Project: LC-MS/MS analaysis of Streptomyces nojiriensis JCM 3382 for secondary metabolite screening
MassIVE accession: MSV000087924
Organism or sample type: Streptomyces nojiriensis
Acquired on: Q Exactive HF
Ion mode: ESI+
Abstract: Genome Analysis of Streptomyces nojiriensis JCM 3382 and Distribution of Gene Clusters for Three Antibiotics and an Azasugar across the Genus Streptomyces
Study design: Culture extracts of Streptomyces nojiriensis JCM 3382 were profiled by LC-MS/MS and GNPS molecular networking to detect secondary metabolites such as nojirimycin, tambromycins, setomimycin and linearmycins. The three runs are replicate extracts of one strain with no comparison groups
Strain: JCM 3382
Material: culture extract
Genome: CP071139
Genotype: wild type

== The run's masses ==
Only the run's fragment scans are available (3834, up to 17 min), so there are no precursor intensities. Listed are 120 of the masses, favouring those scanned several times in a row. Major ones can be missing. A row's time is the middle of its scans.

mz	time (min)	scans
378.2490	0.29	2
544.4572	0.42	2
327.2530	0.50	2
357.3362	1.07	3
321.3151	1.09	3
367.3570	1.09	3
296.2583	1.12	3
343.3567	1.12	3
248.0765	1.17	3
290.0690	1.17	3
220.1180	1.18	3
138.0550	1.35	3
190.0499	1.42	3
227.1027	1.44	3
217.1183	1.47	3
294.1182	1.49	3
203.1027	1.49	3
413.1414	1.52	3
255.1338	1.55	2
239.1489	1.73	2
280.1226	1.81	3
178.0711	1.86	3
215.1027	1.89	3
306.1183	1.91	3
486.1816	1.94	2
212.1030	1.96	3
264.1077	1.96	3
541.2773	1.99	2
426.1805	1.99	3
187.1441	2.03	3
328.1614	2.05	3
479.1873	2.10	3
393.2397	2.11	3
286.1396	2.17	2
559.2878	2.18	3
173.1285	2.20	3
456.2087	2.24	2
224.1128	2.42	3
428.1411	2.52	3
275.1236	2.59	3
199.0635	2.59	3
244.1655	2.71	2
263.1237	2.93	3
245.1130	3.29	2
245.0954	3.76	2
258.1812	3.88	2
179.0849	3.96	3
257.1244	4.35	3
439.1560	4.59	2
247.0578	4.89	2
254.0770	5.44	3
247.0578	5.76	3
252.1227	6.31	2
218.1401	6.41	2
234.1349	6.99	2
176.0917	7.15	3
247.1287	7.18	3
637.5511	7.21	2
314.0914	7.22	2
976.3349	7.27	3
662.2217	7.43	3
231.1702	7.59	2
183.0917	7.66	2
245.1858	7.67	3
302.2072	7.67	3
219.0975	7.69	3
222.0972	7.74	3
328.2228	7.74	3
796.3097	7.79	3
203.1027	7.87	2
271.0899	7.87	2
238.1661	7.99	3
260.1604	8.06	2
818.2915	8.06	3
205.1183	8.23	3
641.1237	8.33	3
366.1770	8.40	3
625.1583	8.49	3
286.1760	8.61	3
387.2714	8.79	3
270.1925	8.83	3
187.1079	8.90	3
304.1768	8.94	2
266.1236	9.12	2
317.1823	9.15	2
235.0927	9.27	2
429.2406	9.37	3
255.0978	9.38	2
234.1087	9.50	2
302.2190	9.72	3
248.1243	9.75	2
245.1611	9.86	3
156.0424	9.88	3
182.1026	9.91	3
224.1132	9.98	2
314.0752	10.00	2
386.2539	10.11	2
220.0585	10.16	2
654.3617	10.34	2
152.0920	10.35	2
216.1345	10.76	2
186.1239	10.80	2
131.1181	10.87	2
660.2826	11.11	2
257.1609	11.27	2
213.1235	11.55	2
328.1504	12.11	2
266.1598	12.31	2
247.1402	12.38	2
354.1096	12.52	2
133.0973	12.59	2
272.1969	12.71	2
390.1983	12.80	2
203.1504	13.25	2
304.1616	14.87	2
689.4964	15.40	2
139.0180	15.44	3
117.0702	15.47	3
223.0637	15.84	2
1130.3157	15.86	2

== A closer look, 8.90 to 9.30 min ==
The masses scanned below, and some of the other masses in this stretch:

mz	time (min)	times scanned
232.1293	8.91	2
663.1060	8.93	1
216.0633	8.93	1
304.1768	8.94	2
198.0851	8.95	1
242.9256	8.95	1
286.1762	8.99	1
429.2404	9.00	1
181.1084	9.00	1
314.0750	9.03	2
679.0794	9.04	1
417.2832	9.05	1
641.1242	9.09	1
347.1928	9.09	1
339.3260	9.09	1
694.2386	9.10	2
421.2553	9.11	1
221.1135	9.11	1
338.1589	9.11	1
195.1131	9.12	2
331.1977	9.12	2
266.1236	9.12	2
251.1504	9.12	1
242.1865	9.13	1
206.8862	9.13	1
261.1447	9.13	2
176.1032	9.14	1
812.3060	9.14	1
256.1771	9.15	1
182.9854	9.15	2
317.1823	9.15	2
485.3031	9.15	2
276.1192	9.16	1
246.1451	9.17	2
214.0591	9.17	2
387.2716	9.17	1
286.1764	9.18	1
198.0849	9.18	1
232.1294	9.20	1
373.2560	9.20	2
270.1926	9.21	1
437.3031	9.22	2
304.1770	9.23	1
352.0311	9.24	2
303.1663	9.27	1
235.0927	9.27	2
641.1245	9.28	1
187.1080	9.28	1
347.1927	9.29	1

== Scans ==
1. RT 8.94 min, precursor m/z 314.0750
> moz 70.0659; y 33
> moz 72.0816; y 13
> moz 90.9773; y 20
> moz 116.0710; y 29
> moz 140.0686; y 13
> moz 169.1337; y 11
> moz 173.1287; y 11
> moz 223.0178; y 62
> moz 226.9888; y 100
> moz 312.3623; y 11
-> Ion formula C10H17KN3O6+; adduct and structure open. This ion alone may not settle the call. Much of the strong signal is not assigned to this ion.

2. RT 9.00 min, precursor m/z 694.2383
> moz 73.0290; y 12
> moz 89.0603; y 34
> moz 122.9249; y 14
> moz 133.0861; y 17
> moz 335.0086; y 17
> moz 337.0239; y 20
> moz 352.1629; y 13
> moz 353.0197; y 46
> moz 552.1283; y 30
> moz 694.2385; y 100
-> Fragments with one fitting formula: 133.0861 C6H13O3+, 89.0603 C4H9O2+, 73.0290 C3H5O2+.

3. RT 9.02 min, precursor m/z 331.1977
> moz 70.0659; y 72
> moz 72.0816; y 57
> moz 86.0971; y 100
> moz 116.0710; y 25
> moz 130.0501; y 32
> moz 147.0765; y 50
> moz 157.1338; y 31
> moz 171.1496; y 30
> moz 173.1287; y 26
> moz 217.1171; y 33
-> C14H27N4O5+; most likely C14H26N4O5 as [M+H]+. No structure assigned.
Peaks:
70.0659 = C4H8N+
72.0816 = C4H10N+
86.0971 = C5H12N+
116.0710 = C5H10NO2+
130.0501 = C5H8NO3+
147.0765 = C5H11N2O3+
157.1338 = C8H17N2O+
171.1496 = C9H19N2O+
173.1287 = C8H17N2O2+

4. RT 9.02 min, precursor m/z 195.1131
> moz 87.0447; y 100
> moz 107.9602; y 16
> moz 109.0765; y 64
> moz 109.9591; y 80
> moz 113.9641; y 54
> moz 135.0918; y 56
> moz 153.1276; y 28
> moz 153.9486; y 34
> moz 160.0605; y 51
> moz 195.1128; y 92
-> Precursor loses C2H4O2 to 135.0918. Fragments with one fitting formula: 135.0918 C8H11N2+, 109.0765 C6H9N2+, 87.0447 C4H7O2+.

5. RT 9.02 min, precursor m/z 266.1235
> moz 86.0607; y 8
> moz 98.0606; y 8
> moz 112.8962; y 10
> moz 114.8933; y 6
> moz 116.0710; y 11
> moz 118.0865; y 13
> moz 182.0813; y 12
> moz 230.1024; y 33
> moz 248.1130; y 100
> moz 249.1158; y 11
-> C10H20NO7+; most likely C10H19NO7 as [M+H]+. No structure assigned.
Structure candidates for C10H19NO7 [M+H]+, most likely first:
1-[(3-carboxypropyl)amino]-1-deoxy-fructofuranose, O=C(O)CCCNCC1(O)OC(CO)C(O)C1O 6%
O=CC(NCCCC(=O)O)C(O)C(O)C(O)CO (in silico) 4%
none of these 90%
Peaks:
86.0607 = C4H8NO+
98.0606 = C5H8NO+
116.0710 = C5H10NO2+
118.0865 = C5H12NO2+
182.0813 = C9H12NO3+
230.1024 = C10H16NO5+ loss of 2 H2O
248.1130 = C10H18NO6+ loss of H2O

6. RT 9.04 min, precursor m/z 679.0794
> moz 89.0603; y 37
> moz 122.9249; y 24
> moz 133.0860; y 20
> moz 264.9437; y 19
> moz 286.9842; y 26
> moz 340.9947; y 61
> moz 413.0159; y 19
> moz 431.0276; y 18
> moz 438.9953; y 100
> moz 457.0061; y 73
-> Fragments with one fitting formula: 133.0860 C6H13O3+, 89.0603 C4H9O2+.

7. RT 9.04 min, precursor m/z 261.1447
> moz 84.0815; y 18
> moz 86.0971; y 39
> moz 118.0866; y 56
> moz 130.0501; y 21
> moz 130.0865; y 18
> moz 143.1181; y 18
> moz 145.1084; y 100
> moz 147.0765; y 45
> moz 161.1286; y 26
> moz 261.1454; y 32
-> Ion formula C11H21N2O5+; adduct and structure open. Possibly formed in the source.
Peaks:
84.0815 = C5H10N+
86.0971 = C5H12N+
118.0866 = C5H12NO2+
130.0501 = C5H8NO3+
130.0865 = C6H12NO2+
143.1181 = C7H15N2O+
147.0765 = C5H11N2O3+
161.1286 = C7H17N2O2+
261.1454 = precursor

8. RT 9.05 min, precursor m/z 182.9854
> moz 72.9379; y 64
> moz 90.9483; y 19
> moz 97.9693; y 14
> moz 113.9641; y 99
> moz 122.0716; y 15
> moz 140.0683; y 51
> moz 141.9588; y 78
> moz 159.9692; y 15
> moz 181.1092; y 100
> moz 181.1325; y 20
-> Unassigned.

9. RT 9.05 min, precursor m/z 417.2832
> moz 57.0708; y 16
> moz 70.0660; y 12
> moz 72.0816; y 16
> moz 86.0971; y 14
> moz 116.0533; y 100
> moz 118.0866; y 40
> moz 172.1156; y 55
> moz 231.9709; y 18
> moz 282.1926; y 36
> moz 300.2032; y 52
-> Fragments with one fitting formula: 118.0866 C5H12NO2+, 86.0971 C5H12N+.

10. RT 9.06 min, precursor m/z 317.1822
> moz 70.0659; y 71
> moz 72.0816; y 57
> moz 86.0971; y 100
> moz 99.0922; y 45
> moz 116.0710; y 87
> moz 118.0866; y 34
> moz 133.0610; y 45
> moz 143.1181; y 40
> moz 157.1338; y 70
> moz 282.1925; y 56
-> Best ion formula, uncertain: C13H25N4O5+. This spectrum alone may not be enough to confirm it.
Peaks:
70.0659 = C4H8N+
72.0816 = C4H10N+
86.0971 = C5H12N+
99.0922 = C5H11N2+
116.0710 = C5H10NO2+
118.0866 = C5H12NO2+
133.0610 = C4H9N2O3+
143.1181 = C7H15N2O+
157.1338 = C8H17N2O+

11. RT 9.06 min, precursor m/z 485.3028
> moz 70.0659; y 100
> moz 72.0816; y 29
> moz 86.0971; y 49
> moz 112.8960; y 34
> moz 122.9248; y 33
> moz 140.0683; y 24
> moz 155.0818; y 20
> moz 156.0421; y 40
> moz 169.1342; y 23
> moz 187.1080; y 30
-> Fragments with one fitting formula: 169.1342 C9H17N2O+, 155.0818 C7H11N2O2+, 86.0971 C5H12N+.

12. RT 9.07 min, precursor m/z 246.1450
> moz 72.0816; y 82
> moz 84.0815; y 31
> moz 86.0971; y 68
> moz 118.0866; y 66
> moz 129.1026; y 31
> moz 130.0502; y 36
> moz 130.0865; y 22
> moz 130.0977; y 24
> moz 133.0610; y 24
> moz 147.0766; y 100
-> C10H20N3O4+; most likely C10H19N3O4 as [M+H]+. No structure assigned. Likely class: Carboxylic acids and derivatives.
Structure candidates for C10H19N3O4 [M+H]+, most likely first:
H-Val-Gln-OH, CC(C)C(N)C(=O)NC(CCC(N)=O)C(=O)O 15%
none of these 85%
Peaks:
72.0816 = C4H10N+
84.0815 = C5H10N+
86.0971 = C5H12N+
118.0866 = C5H12NO2+
129.1026 = C6H13N2O+
130.0502 = C5H8NO3+
130.0865 = C6H12NO2+
130.0977 = C5H12N3O+
133.0610 = C4H9N2O3+
147.0766 = C5H11N2O3+ loss of C5H9NO

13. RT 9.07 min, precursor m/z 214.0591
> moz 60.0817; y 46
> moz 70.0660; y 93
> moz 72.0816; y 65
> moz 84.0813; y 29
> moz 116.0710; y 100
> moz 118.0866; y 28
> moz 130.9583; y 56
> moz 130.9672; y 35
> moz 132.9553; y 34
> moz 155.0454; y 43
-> Likely Citrulline, NC(=O)NCCCC(N)C(=O)O (C6H13N3O3, [M+K]+). Likely class: Carboxylic acids and derivatives. This ion alone may not settle the call.
Peaks:
60.0817 = C3H10N+
70.0660 = C4H8N+
72.0816 = C4H10N+
84.0813 = C5H10N+
116.0710 = C5H10NO2+ (*CCCC(N)C(=O)O)
118.0866 = C5H12NO2+ (*CCCC(N)C(=O)O)

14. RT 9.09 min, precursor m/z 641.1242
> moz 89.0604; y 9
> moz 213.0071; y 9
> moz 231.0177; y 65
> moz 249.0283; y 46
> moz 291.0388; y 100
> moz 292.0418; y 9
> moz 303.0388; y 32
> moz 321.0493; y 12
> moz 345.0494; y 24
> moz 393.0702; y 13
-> Fragments with one fitting formula: 89.0604 C4H9O2+.

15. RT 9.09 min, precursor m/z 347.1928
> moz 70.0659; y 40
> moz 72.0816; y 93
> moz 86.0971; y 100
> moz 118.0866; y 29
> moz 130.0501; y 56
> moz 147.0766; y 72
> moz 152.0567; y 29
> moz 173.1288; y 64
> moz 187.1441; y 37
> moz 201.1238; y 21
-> C14H27N4O6+; most likely C14H26N4O6 as [M+H]+. No structure assigned. Likely class: Polypeptides.
Structure candidates for C14H26N4O6 [M+H]+, most likely first:
Leu-Ser-Gln, CC(C)CC(N)C(=O)NC(CO)C(=O)NC(CCC(N)=O)C(=O)O 8%
Ser-Leu-Gln, CC(C)CC(NC(=O)C(N)CO)C(=O)NC(CCC(N)=O)C(=O)O 6%
none of these 86%
Peaks:
70.0659 = C4H8N+
72.0816 = C4H10N+
86.0971 = C5H12N+
118.0866 = C5H12NO2+
130.0501 = C5H8NO3+
147.0766 = C5H11N2O3+
152.0567 = C4H10NO5+
173.1288 = C8H17N2O2+
187.1441 = C9H19N2O2+
201.1238 = C9H17N2O3+

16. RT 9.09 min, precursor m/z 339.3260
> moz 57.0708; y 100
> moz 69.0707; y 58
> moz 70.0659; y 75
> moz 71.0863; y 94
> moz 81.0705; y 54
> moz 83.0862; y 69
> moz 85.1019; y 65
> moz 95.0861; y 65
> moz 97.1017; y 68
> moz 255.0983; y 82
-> Fragments with one fitting formula: 97.1017 C7H13+, 95.0861 C7H11+, 83.0862 C6H11+, 81.0705 C6H9+.

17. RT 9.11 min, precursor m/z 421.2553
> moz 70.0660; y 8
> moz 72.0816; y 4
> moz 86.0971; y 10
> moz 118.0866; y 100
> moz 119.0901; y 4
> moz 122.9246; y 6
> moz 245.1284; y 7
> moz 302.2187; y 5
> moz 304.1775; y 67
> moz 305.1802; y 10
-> Fragments with one fitting formula: 118.0866 C5H12NO2+, 86.0971 C5H12N+.

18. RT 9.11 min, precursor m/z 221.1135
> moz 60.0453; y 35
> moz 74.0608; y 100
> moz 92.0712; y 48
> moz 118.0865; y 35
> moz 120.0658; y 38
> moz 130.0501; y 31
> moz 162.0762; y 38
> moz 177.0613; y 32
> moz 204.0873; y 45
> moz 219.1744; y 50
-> C8H17N2O5+; most likely C8H16N2O5 as [M+H]+. No structure assigned. Likely class: Carboxylic acids and derivatives.
Peaks:
60.0453 = C2H6NO+
74.0608 = C3H8NO+
92.0712 = C3H10NO2+
118.0865 = C5H12NO2+
120.0658 = C4H10NO3+
130.0501 = C5H8NO3+ loss of C3H9NO2
162.0762 = C6H12NO4+ loss of C2H5NO
204.0873 = C8H14NO5+ loss of NH3

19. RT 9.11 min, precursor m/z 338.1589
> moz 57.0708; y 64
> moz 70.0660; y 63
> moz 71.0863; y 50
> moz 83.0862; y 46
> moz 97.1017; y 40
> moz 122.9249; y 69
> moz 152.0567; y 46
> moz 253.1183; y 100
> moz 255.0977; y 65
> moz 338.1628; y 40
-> Fragments with one fitting formula: 97.1017 C7H13+, 83.0862 C6H11+.

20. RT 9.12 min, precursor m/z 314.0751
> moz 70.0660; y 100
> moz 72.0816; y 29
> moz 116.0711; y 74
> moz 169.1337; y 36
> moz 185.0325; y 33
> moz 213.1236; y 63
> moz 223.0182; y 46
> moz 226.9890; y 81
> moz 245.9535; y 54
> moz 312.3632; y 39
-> C10H17KN3O6+; most likely C10H17N3O6 as [M+K]+. No structure assigned. Likely class: Carboxylic acids and derivatives. This ion alone may not settle the call.
Peaks:
70.0660 = C4H8N+
72.0816 = C4H10N+
116.0711 = C5H10NO2+
185.0325 = C5H10KN2O3+

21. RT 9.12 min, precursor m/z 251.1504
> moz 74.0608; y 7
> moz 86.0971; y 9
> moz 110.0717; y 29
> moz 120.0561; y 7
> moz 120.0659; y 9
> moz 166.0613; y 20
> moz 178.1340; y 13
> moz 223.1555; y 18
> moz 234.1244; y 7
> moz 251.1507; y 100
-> Best ion formula, uncertain: C12H19N4O2+. Likely class: Carboxylic acids and derivatives.
Peaks:
74.0608 = C3H8NO+
86.0971 = C5H12N+
110.0717 = C5H8N3+
120.0561 = C6H6N3+
166.0613 = C7H8N3O2+ loss of C5H11N
178.1340 = C10H16N3+ loss of C2H3NO2
223.1555 = C11H19N4O+ loss of CO
234.1244 = C12H16N3O2+ loss of NH3
251.1507 = precursor

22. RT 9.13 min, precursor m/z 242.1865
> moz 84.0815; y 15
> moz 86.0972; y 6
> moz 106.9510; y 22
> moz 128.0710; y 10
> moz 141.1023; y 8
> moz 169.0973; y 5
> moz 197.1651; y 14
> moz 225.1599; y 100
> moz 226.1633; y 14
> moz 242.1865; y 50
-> C12H24N3O2+; most likely C12H23N3O2 as [M+H]+. No structure assigned.
Structure candidates for C12H23N3O2 [M+H]+, most likely first:
3-(4-aminobutyl)-6-(2-methylpropyl)piperazine-2,5-dione, CC(C)CC1NC(=O)C(CCCCN)NC1=O 40%
3-(4-aminobutyl)-6-[(2S)-butan-2-yl]piperazine-2,5-dione, CCC(C)C1NC(=O)C(CCCCN)NC1=O (in silico) 10%
none of these 50%
Peaks:
84.0815 = C5H10N+
86.0972 = C5H12N+
128.0710 = C6H10NO2+
141.1023 = C7H13N2O+
169.0973 = C8H13N2O2+ loss of C4H11N
197.1651 = C11H21N2O+ loss of CH3NO
225.1599 = C12H21N2O2+ loss of NH3
242.1865 = precursor

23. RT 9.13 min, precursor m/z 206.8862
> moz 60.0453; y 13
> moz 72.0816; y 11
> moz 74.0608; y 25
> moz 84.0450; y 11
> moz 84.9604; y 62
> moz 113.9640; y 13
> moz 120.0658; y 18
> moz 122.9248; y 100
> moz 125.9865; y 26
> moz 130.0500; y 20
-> No confident match or formula.

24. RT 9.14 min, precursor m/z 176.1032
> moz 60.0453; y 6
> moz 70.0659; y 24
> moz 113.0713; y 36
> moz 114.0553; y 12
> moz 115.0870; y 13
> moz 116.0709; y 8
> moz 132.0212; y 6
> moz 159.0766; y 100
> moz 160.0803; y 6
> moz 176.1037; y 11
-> Neutral formula C6H13N3O3 ([M+H]+); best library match Citrulline, SMILES NC(=O)NCCCC(N)C(=O)O. Class: Carboxylic acids and derivatives.
Peaks:
70.0659 = C4H8N+
113.0713 = C5H9N2O+ loss of CH5NO2
114.0553 = C5H8NO2+ loss of CH6N2O
115.0870 = C5H11N2O+ loss of CH3NO2
116.0709 = C5H10NO2+ (*CCCC(N)C(=O)O)
159.0766 = C6H11N2O3+ loss of NH3
176.1037 = precursor

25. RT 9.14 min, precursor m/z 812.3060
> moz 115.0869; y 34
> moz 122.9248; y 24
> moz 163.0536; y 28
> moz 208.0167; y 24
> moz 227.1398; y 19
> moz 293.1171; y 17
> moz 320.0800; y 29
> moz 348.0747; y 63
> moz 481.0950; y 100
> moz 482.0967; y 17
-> Fragments with one fitting formula: 115.0869 C5H11N2O+.

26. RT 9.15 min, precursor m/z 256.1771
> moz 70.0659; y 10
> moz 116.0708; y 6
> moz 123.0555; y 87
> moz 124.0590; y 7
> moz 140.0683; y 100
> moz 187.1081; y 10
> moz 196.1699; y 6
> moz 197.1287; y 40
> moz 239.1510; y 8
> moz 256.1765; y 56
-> Ion formula C11H22N5O2+; adduct and structure open. This ion alone may not settle the call.
Peaks:
70.0659 = C4H8N+
116.0708 = C5H10NO2+
123.0555 = C6H7N2O+
197.1287 = C10H17N2O2+ loss of CH5N3
239.1510 = C11H19N4O2+ loss of NH3
256.1765 = precursor

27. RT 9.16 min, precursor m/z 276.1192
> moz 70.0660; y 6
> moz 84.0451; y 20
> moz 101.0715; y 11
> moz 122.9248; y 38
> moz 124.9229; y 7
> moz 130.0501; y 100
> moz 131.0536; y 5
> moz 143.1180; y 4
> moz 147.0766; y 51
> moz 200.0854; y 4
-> Ion formula C10H18N3O6+; adduct and structure open. Likely class: Carboxylic acids and derivatives.
Peaks:
70.0660 = C4H8N+
84.0451 = C4H6NO+
101.0715 = C4H9N2O+
130.0501 = C5H8NO3+
147.0766 = C5H11N2O3+

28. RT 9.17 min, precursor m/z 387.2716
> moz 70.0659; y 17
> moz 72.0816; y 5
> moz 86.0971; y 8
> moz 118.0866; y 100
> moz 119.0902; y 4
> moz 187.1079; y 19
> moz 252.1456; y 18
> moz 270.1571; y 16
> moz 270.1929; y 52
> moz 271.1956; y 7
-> Best ion formula, uncertain: C17H35N6O4+.
Peaks:
70.0659 = C4H8N+
72.0816 = C4H10N+
86.0971 = C5H12N+
118.0866 = C5H12NO2+
187.1079 = C8H15N2O3+
270.1571 = C11H20N5O3+
270.1929 = C12H24N5O2+

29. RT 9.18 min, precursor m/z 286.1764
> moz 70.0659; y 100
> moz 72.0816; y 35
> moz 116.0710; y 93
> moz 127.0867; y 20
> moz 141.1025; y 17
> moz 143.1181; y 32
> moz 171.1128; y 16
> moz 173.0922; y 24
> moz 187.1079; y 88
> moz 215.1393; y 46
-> C13H24N3O4+; most likely C13H23N3O4 as [M+H]+. No structure assigned.
Peaks:
70.0659 = C4H8N+
72.0816 = C4H10N+
116.0710 = C5H10NO2+
127.0867 = C6H11N2O+
141.1025 = C7H13N2O+
143.1181 = C7H15N2O+
171.1128 = C8H15N2O2+
173.0922 = C7H13N2O3+
187.1079 = C8H15N2O3+ loss of C5H9NO
215.1393 = C10H19N2O3+ loss of C3H5NO

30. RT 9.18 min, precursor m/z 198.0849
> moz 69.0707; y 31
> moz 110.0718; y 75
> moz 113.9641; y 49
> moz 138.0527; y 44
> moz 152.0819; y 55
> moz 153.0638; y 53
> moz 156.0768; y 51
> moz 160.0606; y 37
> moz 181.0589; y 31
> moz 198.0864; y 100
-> Elutes with scan 13, and together they fit one molecule, C6H13N3O3, as [M+K]+ there and [M+Na]+ here. Likely Citrulline, NC(=O)NCCCC(N)C(=O)O (C6H13N3O3, [M+Na]+). Likely class: Carboxylic acids and derivatives. This ion alone may not settle the call.
Peaks:
69.0707 = C5H9+
110.0718 = C5H8N3+
138.0527 = C5H9NNaO2+ loss of CH4N2O
153.0638 = C5H10N2NaO2+ loss of CH3NO
156.0768 = C6H10N3O2+
181.0589 = C6H10N2NaO3+ loss of NH3
198.0864 = precursor

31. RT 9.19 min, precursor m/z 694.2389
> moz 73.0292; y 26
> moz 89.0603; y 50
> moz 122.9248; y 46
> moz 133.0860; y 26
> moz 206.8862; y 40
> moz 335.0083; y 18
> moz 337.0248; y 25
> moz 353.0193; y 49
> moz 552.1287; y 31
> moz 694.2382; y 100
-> Fragments with one fitting formula: 133.0860 C6H13O3+, 89.0603 C4H9O2+.

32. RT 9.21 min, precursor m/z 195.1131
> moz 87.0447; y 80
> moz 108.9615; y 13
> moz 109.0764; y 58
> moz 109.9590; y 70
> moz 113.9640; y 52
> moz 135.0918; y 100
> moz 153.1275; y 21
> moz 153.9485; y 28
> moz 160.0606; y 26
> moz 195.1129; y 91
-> Precursor loses C2H4O2 to 135.0918. Fragments with one fitting formula: 135.0918 C8H11N2+, 109.0764 C6H9N2+, 87.0447 C4H7O2+.

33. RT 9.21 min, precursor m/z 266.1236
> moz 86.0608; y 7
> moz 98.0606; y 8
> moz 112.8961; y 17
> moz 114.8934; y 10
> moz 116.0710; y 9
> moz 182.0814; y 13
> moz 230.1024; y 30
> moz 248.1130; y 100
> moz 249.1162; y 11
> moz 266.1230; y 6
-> C10H20NO7+; most likely C10H19NO7 as [M+H]+. No structure assigned.
Structure candidates for C10H19NO7 [M+H]+, most likely first:
1-[(3-carboxypropyl)amino]-1-deoxy-fructofuranose, O=C(O)CCCNCC1(O)OC(CO)C(O)C1O 6%
O=CC(NCCCC(=O)O)C(O)C(O)C(O)CO (in silico) 4%
none of these 90%
Peaks:
86.0608 = C4H8NO+
98.0606 = C5H8NO+
116.0710 = C5H10NO2+
182.0814 = C9H12NO3+
230.1024 = C10H16NO5+ loss of 2 H2O
248.1130 = C10H18NO6+ loss of H2O
266.1230 = precursor

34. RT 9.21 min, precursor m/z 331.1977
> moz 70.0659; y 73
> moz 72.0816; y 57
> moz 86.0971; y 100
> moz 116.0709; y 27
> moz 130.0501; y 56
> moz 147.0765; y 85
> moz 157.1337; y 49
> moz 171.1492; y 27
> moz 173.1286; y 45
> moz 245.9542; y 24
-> C14H27N4O5+; most likely C14H26N4O5 as [M+H]+. No structure assigned.
Peaks:
70.0659 = C4H8N+
72.0816 = C4H10N+
86.0971 = C5H12N+
116.0709 = C5H10NO2+
130.0501 = C5H8NO3+
147.0765 = C5H11N2O3+
157.1337 = C8H17N2O+
171.1492 = C9H19N2O+
173.1286 = C8H17N2O2+

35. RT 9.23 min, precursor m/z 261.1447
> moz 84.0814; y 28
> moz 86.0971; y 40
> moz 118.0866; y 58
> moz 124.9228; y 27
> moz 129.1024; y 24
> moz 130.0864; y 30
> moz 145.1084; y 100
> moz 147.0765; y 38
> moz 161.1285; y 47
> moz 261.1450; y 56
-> Ion formula C11H21N2O5+; adduct and structure open. Possibly formed in the source.
Peaks:
84.0814 = C5H10N+
86.0971 = C5H12N+
118.0866 = C5H12NO2+
129.1024 = C6H13N2O+
130.0864 = C6H12NO2+
147.0765 = C5H11N2O3+
161.1285 = C7H17N2O2+
261.1450 = precursor

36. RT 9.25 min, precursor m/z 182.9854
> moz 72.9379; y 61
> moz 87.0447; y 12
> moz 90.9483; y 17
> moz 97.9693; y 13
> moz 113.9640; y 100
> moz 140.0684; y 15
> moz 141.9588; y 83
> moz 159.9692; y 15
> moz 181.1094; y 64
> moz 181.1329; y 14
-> Likely inorganic or metal-containing ion.

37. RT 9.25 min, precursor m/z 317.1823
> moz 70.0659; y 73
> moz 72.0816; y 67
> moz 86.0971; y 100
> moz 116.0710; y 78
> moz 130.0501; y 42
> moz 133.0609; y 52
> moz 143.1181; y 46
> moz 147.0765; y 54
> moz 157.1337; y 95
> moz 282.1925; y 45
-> Tentative formulas, best first: C13H25N4O5+, score 0.10. Fragments with one fitting formula: 157.1337 C8H17N2O+, 147.0765 C5H11N2O3+, 143.1181 C7H15N2O+, 130.0501 C5H8NO3+, 116.0710 C5H10NO2+, 86.0971 C5H12N+.

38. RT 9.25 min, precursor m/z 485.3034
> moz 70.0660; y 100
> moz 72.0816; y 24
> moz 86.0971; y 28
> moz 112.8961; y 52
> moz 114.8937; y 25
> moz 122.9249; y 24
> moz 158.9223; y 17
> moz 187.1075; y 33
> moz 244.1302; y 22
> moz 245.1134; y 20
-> Fragments with one fitting formula: 86.0971 C5H12N+.

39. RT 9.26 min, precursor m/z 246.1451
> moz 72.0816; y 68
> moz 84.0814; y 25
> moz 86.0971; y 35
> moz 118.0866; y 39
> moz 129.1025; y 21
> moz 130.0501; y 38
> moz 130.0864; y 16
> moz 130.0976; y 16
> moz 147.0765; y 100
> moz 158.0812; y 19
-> C10H20N3O4+; most likely C10H19N3O4 as [M+H]+. No structure assigned. Likely class: Carboxylic acids and derivatives.
Structure candidates for C10H19N3O4 [M+H]+, most likely first:
H-Val-Gln-OH, CC(C)C(N)C(=O)NC(CCC(N)=O)C(=O)O 15%
none of these 85%
Peaks:
72.0816 = C4H10N+
84.0814 = C5H10N+
86.0971 = C5H12N+
118.0866 = C5H12NO2+
129.1025 = C6H13N2O+
130.0501 = C5H8NO3+
130.0864 = C6H12NO2+
130.0976 = C5H12N3O+
147.0765 = C5H11N2O3+ loss of C5H9NO
158.0812 = C7H12NO3+ loss of C3H8N2O

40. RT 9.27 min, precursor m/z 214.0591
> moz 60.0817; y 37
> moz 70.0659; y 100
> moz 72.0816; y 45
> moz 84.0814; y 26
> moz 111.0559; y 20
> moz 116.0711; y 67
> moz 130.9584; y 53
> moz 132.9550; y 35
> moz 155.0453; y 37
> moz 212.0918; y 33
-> Tentatively Citrulline, NC(=O)NCCCC(N)C(=O)O (C6H13N3O3, [M+K]+). This ion alone may not settle the call.
Peaks:
60.0817 = C3H10N+
70.0659 = C4H8N+
72.0816 = C4H10N+
84.0814 = C5H10N+
111.0559 = C5H7N2O+
116.0711 = C5H10NO2+ loss of CH3KN2O

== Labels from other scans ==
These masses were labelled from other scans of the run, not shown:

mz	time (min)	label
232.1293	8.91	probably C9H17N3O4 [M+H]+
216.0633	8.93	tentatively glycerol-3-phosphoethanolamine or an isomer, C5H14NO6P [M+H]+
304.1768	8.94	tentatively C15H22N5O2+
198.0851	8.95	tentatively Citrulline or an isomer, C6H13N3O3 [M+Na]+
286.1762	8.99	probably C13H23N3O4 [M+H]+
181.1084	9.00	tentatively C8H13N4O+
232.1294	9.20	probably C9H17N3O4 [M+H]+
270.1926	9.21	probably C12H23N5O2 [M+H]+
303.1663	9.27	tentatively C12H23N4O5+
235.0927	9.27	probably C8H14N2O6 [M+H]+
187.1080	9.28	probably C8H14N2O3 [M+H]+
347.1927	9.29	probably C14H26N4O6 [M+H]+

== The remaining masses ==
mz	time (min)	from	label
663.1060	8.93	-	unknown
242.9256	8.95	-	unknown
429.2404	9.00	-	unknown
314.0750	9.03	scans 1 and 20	probably C10H17N3O6 [M+K]+
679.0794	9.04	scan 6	unknown
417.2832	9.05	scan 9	unknown
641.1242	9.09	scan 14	unknown
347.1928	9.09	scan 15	probably C14H26N4O6 [M+H]+
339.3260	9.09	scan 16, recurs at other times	unknown (perhaps background, or a peak's tail)
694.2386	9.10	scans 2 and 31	unknown
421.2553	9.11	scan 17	unknown
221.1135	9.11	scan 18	probably C8H16N2O5 [M+H]+
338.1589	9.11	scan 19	unknown
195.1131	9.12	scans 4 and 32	unknown
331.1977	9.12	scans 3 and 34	probably C14H26N4O5 [M+H]+
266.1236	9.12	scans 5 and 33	probably C10H19NO7 [M+H]+
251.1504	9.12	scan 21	tentatively C12H19N4O2+
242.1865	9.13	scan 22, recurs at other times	probably C12H23N3O2 [M+H]+ (perhaps background, or a peak's tail)
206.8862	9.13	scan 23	unknown
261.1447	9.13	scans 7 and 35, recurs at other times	probably C11H21N2O5+ (perhaps background, or a peak's tail)
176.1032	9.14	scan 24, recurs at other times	putatively Citrulline, C6H13N3O3 [M+H]+ (perhaps background, or a peak's tail)
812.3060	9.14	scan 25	unknown
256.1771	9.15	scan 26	probably C11H22N5O2+
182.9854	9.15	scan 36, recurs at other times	probably an inorganic or metal-containing ion (perhaps background, or a peak's tail)
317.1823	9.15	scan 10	tentatively C13H25N4O5+
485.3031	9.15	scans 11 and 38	unknown
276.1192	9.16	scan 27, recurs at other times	C10H18N3O6+ (perhaps background, or a peak's tail)
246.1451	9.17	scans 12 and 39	probably C10H19N3O4 [M+H]+
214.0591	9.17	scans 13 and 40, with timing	probably [M+K]+ of the molecule that gives 198.0849 (likely Citrulline)
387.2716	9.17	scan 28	tentatively C17H35N6O4+
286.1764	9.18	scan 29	probably C13H23N3O4 [M+H]+
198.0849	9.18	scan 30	likely Citrulline, C6H13N3O3 [M+Na]+
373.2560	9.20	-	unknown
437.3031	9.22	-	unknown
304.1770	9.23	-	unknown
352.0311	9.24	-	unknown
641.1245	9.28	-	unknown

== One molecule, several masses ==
- At 9.18 min, 2 masses probably come from one molecule, likely Citrulline (C6H13N3O3): 198.0849 [M+Na]+ and 214.0591 [M+K]+.